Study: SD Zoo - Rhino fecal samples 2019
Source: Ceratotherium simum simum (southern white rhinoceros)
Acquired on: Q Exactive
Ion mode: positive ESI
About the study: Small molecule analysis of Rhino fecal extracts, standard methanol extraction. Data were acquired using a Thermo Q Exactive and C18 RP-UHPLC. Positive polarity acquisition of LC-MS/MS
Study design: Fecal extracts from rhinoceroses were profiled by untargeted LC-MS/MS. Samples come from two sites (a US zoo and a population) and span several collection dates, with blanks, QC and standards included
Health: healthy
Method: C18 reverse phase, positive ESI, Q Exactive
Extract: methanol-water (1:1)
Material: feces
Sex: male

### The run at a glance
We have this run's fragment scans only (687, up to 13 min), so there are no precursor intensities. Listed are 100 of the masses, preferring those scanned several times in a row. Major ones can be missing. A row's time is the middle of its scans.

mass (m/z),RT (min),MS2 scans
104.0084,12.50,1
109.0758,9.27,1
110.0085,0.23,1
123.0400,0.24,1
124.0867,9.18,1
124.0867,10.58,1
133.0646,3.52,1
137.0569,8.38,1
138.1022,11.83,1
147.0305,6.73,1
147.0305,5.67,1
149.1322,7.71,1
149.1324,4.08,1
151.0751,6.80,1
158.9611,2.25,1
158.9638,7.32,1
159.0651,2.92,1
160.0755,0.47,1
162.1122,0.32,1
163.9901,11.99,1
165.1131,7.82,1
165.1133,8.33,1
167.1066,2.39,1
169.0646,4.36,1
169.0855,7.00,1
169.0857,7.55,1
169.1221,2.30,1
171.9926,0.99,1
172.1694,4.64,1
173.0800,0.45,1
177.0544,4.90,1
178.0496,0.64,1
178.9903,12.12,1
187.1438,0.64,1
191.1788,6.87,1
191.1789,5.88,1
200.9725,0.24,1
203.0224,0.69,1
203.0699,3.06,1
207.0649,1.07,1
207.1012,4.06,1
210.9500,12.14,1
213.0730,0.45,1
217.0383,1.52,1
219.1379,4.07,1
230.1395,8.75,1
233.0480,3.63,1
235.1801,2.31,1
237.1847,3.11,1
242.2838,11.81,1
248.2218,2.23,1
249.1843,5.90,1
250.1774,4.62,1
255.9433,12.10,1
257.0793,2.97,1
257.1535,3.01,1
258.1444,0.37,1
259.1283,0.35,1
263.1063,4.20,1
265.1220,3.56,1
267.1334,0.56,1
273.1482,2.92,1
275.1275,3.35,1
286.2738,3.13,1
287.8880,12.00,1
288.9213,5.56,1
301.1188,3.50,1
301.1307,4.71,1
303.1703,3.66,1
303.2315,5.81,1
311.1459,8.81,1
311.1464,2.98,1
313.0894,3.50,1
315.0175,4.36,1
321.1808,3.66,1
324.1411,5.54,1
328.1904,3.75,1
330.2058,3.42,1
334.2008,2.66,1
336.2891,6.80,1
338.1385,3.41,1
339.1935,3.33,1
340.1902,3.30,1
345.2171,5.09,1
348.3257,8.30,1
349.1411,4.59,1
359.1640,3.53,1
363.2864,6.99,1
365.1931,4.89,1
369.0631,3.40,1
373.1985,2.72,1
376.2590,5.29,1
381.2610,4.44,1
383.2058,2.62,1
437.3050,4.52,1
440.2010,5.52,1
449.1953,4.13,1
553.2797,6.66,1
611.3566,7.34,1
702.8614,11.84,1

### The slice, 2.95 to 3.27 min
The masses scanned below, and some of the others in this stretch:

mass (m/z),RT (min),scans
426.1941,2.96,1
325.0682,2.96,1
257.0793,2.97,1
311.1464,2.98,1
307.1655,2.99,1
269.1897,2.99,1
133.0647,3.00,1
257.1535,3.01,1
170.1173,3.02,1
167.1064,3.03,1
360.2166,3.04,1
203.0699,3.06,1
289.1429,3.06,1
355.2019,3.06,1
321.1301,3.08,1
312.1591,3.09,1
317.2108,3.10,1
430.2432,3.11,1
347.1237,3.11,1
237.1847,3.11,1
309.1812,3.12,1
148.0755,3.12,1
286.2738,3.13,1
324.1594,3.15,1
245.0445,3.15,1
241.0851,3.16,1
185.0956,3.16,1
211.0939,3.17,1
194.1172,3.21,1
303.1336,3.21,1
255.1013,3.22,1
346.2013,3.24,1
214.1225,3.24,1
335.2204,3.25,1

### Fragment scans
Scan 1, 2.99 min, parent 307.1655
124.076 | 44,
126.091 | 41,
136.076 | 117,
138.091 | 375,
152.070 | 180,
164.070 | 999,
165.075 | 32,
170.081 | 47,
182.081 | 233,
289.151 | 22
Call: Composition C16H23N2O4+; not identified further.
Peak formulas, by exact mass:
124.076 C7H10NO+
126.091 C7H12NO+
136.076 C8H10NO+
138.091 C8H12NO+
152.070 C8H10NO2+
164.070 C9H10NO2+
170.081 C8H12NO3+
182.081 C9H12NO3+

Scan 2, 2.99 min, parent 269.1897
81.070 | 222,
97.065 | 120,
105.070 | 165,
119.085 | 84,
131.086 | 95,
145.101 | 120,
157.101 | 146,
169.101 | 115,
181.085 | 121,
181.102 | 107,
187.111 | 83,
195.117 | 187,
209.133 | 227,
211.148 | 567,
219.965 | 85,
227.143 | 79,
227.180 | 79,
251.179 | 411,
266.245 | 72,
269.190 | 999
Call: Composition C19H25O+; not identified further.
Candidates, with the chance of each:
CC12CCC3C(=CC=C4C=CCCC43C)C1CCC2=O as [M+H]+ (10%)
CC12CCC3C(=CC=C4CC(O)CCC43C)C1CCC2=O as [M+H-H2O]+ (6%)
other (84%)
Peak formulas, by exact mass:
81.070 C6H9+
97.065 C6H9O+
105.070 C8H9+
119.085 C9H11+
131.086 C10H11+
145.101 C11H13+
157.101 C12H13+
169.101 C13H13+
187.111 C13H15O+ (C6H10 lost)
195.117 C15H15+ (C4H10O lost)
209.133 C16H17+ (C3H8O lost)
211.148 C16H19+ (C3H6O lost)
227.143 C16H19O+ (C3H6 lost)
227.180 C17H23+ (C2H2O lost)
251.179 C19H23+ (H2O lost)
269.190 precursor

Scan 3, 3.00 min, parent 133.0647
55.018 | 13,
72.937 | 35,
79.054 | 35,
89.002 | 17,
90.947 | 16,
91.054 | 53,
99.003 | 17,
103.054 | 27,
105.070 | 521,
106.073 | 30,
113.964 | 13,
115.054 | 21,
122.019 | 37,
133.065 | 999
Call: Composition C9H9O+; not identified further.
Peak formulas, by exact mass:
79.054 C6H7+ (C3H2O lost)
91.054 C7H7+ (C2H2O lost)
103.054 C8H7+ (CH2O lost)
105.070 C8H9+ (CO lost)
115.054 C9H7+ (H2O lost)
133.065 precursor

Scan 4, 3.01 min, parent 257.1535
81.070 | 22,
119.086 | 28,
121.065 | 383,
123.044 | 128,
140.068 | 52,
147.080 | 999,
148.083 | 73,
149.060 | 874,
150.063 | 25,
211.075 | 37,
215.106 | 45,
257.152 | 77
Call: Tentative composition C17H21O2+.
Peak formulas, by exact mass:
121.065 C8H9O+
123.044 C7H7O2+
147.080 C10H11O+
149.060 C9H9O2+
215.106 C14H15O2+ (C3H6 lost)
257.152 precursor

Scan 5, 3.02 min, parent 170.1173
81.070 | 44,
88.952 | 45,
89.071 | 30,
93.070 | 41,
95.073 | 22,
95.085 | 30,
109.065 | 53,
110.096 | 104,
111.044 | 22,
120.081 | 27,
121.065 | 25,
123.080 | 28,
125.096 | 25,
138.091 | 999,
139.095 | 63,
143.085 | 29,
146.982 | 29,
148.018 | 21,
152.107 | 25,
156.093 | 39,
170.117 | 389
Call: Composition C9H16NO2+; not identified further.
Peak formulas, by exact mass:
81.070 C6H9+ (C3H7NO2 lost)
93.070 C7H9+ (C2H7NO2 lost)
109.065 C7H9O+ (C2H7NO lost)
110.096 C7H12N+ (C2H4O2 lost)
138.091 C8H12NO+ (CH4O lost)
170.117 precursor

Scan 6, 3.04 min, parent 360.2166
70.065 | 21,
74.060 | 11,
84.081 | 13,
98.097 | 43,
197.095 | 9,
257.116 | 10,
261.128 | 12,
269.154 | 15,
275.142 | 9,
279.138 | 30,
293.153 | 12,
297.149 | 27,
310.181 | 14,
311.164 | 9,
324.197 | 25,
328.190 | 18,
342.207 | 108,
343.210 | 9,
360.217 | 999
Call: Composition C21H30NO4+; not identified further.
Peak formulas, by exact mass:
70.065 C4H8N+
74.060 C3H8NO+
84.081 C5H10N+
98.097 C6H12N+
197.095 C14H13O+
257.116 C16H17O3+
261.128 C19H17O+
269.154 C18H21O2+ (C3H9NO2 lost)
279.138 C19H19O2+
293.153 C20H21O2+
297.149 C19H21O3+
311.164 C20H23O3+
328.190 C20H26NO3+ (CH4O lost)
342.207 C21H28NO3+ (H2O lost)
360.217 precursor

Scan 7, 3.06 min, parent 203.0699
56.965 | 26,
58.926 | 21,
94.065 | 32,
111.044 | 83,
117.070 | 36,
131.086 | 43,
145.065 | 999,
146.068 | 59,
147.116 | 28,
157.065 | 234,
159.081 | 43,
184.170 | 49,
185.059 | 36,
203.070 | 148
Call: Composition C12H11O3+; not identified further. Class: Naphthalenes.
Peak formulas, by exact mass:
111.044 C6H7O2+ (C6H4O lost)
131.086 C10H11+ (C2O3 lost)
145.065 C10H9O+ (C2H2O2 lost)
157.065 C11H9O+ (CH2O2 lost)
159.081 C11H11O+ (CO2 lost)
203.070 precursor

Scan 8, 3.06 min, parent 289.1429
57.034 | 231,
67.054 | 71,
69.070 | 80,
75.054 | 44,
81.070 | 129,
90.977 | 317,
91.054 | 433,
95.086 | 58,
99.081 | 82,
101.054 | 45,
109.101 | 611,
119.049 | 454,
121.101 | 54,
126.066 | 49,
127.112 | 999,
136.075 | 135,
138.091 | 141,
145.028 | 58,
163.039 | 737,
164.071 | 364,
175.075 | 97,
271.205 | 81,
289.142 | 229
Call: Ion C17H21O4+, likely [M+H]+ of C17H20O4; structure open.
Peak formulas, by exact mass:
57.034 C3H5O+
67.054 C5H7+
69.070 C5H9+
81.070 C6H9+
91.054 C7H7+
95.086 C7H11+
99.081 C6H11O+
109.101 C8H13+
119.049 C8H7O+
121.101 C9H13+
127.112 C8H15O+
145.028 C9H5O2+
163.039 C9H7O3+
175.075 C11H11O2+
289.142 precursor

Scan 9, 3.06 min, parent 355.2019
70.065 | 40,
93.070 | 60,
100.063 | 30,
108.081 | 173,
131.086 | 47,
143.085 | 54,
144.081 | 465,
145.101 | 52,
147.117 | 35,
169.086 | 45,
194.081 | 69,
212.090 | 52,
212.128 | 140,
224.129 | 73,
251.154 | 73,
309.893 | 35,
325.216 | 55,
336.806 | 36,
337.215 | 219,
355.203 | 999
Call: Composition C21H27N2O3+; not identified further.
Peak formulas, by exact mass:
70.065 C4H8N+
93.070 C7H9+
108.081 C7H10N+
131.086 C10H11+
143.085 C11H11+
144.081 C10H10N+
145.101 C11H13+
147.117 C11H15+
169.086 C9H13O3+
194.081 C10H12NO3+
212.128 C11H18NO3+
224.129 C12H18NO3+
251.154 C17H19N2+
355.203 precursor

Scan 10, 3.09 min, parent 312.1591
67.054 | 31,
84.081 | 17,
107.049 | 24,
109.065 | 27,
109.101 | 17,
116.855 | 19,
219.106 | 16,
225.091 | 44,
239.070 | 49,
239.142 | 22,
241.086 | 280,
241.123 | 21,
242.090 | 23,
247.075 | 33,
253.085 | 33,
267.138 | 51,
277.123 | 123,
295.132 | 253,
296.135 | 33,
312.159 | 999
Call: Composition C19H22NO3+; not identified further.
Peak formulas, by exact mass:
67.054 C5H7+
84.081 C5H10N+
107.049 C7H7O+
109.065 C7H9O+
109.101 C8H13+
225.091 C15H13O2+ (C4H9NO lost)
239.070 C15H11O3+ (C4H11N lost)
239.142 C17H19O+ (C2H3NO2 lost)
241.086 C15H13O3+ (C4H9N lost)
253.085 C16H13O3+ (C3H9N lost)
267.138 C18H19O2+ (CH3NO lost)
277.123 C19H17O2+ (H2O + NH3 lost)
295.132 C19H19O3+ (NH3 lost)
312.159 precursor

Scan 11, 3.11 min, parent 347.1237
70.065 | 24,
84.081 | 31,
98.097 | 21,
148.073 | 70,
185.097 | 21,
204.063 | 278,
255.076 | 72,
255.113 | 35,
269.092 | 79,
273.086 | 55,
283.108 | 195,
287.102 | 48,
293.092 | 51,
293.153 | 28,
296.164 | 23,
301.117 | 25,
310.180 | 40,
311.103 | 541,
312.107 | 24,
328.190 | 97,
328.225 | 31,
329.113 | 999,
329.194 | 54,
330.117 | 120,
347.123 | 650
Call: Ion C17H19N2O6+, likely [M+H]+ of C17H18N2O6; structure open.
Candidates for C17H18N2O6 [M+H]+, with the chance of each:
O=Cc1cc(CCC(=O)O)c(Cc2[nH]c(C=O)cc2CCC(=O)O)[nH]1 (21%)
other (79%)
Peak formulas, by exact mass:
255.076 C14H11N2O3+ (C3H8O3 lost)
269.092 C15H13N2O3+ (C2H6O3 lost)
273.086 C14H13N2O4+ (C3H6O2 lost)
283.108 C16H15N2O3+ (CH2O2 + H2O lost)
287.102 C15H15N2O4+ (C2H4O2 lost)
293.092 C17H13N2O3+ (3 H2O lost)
311.103 C17H15N2O4+ (2 H2O lost)
329.113 C17H17N2O5+ (H2O lost)
347.123 precursor

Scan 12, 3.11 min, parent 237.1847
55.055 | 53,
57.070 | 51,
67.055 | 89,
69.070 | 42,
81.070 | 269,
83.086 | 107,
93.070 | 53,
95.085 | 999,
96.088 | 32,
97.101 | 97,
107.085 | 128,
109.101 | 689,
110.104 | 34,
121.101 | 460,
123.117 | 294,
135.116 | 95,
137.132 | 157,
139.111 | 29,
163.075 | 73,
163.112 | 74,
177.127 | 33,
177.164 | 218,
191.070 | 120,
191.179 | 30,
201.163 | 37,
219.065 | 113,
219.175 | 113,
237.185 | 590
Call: Ion C15H25O2+, likely [M+H]+ of C15H24O2; structure open.
Peak formulas, by exact mass:
55.055 C4H7+
57.070 C4H9+
67.055 C5H7+
69.070 C5H9+
81.070 C6H9+
83.086 C6H11+
93.070 C7H9+
95.085 C7H11+
97.101 C7H13+
107.085 C8H11+
109.101 C8H13+
121.101 C9H13+
123.117 C9H15+
135.116 C10H15+
137.132 C10H17+
163.112 C11H15O+ (C4H10O lost)
177.164 C13H21+ (C2H4O2 lost)
219.175 C15H23O+ (H2O lost)
237.185 precursor

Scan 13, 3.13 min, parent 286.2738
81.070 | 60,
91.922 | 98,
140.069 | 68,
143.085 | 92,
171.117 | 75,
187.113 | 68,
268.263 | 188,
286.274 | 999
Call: Composition C17H36NO2+; not identified further.

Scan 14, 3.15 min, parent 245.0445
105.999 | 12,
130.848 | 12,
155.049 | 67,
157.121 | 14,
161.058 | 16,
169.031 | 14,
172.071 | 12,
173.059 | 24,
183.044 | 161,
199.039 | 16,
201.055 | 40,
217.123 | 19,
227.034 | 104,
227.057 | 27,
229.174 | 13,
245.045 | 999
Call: Ion C13H9O5+, likely [M+H]+ of C13H8O5; structure open.
Candidates for C13H8O5 [M+H]+, with the chance of each:
Urolithin C, O=c1oc2cc(O)ccc2c2cc(O)c(O)cc12 (50%)
4,9,10-trihydroxybenzo[c]chromen-6-one, O=c1oc2c(O)cccc2c2c(O)c(O)ccc12 (7%)
other (43%)
Peak formulas, by exact mass:
155.049 C11H7O+ (C2H2O4 lost)
173.059 C11H9O2+ (C2O3 lost)
183.044 C12H7O2+ (CH2O3 lost)
199.039 C12H7O3+ (CH2O2 lost)
201.055 C12H9O3+ (CO2 lost)
227.034 C13H7O4+ (H2O lost)
245.045 precursor

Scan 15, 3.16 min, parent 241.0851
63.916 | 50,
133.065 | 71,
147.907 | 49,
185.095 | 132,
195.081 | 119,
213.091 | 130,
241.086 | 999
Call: Composition C15H13O3+; not identified further.
Peak formulas, by exact mass:
133.065 C9H9O+
185.095 C13H13O+ (C2O2 lost)
195.081 C14H11O+ (CH2O2 lost)
213.091 C14H13O2+ (CO lost)
241.086 precursor

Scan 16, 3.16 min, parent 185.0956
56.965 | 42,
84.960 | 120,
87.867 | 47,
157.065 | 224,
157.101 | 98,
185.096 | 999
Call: Ion C13H13O+, likely [M+H]+ of C13H12O; structure open.
Peak formulas, by exact mass:
157.065 C11H9O+ (C2H4 lost)
157.101 C12H13+ (CO lost)
185.096 precursor

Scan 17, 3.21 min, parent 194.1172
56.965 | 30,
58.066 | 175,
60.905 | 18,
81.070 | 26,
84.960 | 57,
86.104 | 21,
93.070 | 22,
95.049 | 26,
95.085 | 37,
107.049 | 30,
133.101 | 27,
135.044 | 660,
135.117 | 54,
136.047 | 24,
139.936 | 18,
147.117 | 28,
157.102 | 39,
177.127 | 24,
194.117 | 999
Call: Composition C11H16NO2+; not identified further.
Peak formulas, by exact mass:
58.066 C3H8N+
95.085 C7H11+ (C4H5NO2 lost)
107.049 C7H7O+ (C4H9NO lost)
133.101 C10H13+ (CH3NO2 lost)
135.044 C8H7O2+ (C3H9N lost)
135.117 C10H15+ (CHNO2 lost)
194.117 precursor

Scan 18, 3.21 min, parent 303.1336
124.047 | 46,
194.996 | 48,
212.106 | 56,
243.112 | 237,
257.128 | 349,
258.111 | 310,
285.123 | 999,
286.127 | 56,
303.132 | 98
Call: Ion C16H19N2O4+, likely [M+H]+ of C16H18N2O4; structure open.
Candidates for C16H18N2O4 [M+H]+, with the chance of each:
C=CC1=C(C)C(=CC2=C(C)C(CCC(=O)O)C(=O)N2)NC1=O (38%)
C=CC1=C(C)C(=O)NC1=CC1=C(C)C(CCC(=O)O)C(=O)N1 (35%)
other (27%)
Peak formulas, by exact mass:
212.106 C14H14NO+ (C2H5NO3 lost)
243.112 C14H15N2O2+ (C2H4O2 lost)
257.128 C15H17N2O2+ (CH2O2 lost)
285.123 C16H17N2O3+ (H2O lost)
303.132 precursor

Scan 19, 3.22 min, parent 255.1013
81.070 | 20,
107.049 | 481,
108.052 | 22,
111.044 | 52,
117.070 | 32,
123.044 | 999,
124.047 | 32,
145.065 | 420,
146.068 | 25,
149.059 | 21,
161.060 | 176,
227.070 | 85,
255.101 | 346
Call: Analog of Equol (Oc1ccc(C2COc3cc(O)ccc3C2)cc1); mass difference +12.0000, +C. 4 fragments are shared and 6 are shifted. So [M+H]+ of C16H14O3. The link is tentative.
Peak formulas, by exact mass:
107.049 C7H7O+
117.070 C9H9+
123.044 C7H7O2+
145.065 C10H9O+
149.059 C9H9O2+
161.060 C10H9O2+ (C6H6O lost)
255.101 precursor

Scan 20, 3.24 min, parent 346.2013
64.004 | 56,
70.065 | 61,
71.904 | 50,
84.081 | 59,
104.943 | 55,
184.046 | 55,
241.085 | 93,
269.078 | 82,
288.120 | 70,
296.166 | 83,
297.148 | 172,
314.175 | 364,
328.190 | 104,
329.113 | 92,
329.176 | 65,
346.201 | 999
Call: Losses from the precursor: NH3 to 329.176, H2O to 328.190, CH4O to 314.175. Tentative formulas, best first: C20H28NO4+, score 0.89. Under C20H28NO4+: peaks explained: 328.190 C20H26NO3+, 314.175 C19H24NO3+, 297.148 C19H21O3+, 84.081 C5H10N+, 70.065 C4H8N+. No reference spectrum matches.

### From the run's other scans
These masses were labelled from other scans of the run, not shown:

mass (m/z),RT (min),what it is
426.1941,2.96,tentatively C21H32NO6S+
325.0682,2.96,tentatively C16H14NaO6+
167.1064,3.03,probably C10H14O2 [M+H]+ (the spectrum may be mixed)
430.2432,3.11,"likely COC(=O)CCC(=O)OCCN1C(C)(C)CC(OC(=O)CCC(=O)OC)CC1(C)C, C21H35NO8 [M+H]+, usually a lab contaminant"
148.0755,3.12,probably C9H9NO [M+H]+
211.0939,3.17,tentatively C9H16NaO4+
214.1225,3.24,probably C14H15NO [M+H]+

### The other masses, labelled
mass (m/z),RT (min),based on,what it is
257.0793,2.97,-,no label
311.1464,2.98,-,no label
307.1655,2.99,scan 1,C16H23N2O4+
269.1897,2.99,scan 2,C19H25O+
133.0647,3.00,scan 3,C9H9O+
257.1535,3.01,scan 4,tentatively C17H21O2+
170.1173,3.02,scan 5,C9H16NO2+
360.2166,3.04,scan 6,C21H30NO4+
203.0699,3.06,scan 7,C12H11O3+
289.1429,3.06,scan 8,probably C17H20O4 [M+H]+
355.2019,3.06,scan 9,C21H27N2O3+
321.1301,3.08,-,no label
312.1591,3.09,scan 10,C19H22NO3+
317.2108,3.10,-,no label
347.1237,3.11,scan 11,probably C17H18N2O6 [M+H]+
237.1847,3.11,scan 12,probably C15H24O2 [M+H]+
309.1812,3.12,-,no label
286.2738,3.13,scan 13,probably C17H36NO2+
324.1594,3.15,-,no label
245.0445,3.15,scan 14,probably C13H8O5 [M+H]+
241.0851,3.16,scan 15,C15H13O3+
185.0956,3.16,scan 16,probably C13H12O [M+H]+
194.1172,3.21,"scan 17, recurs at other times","C11H16NO2+ (perhaps background, or a peak's tail)"
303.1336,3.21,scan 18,probably C16H18N2O4 [M+H]+
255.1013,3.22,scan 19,probably C16H14O3 [M+H]+
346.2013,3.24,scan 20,no label
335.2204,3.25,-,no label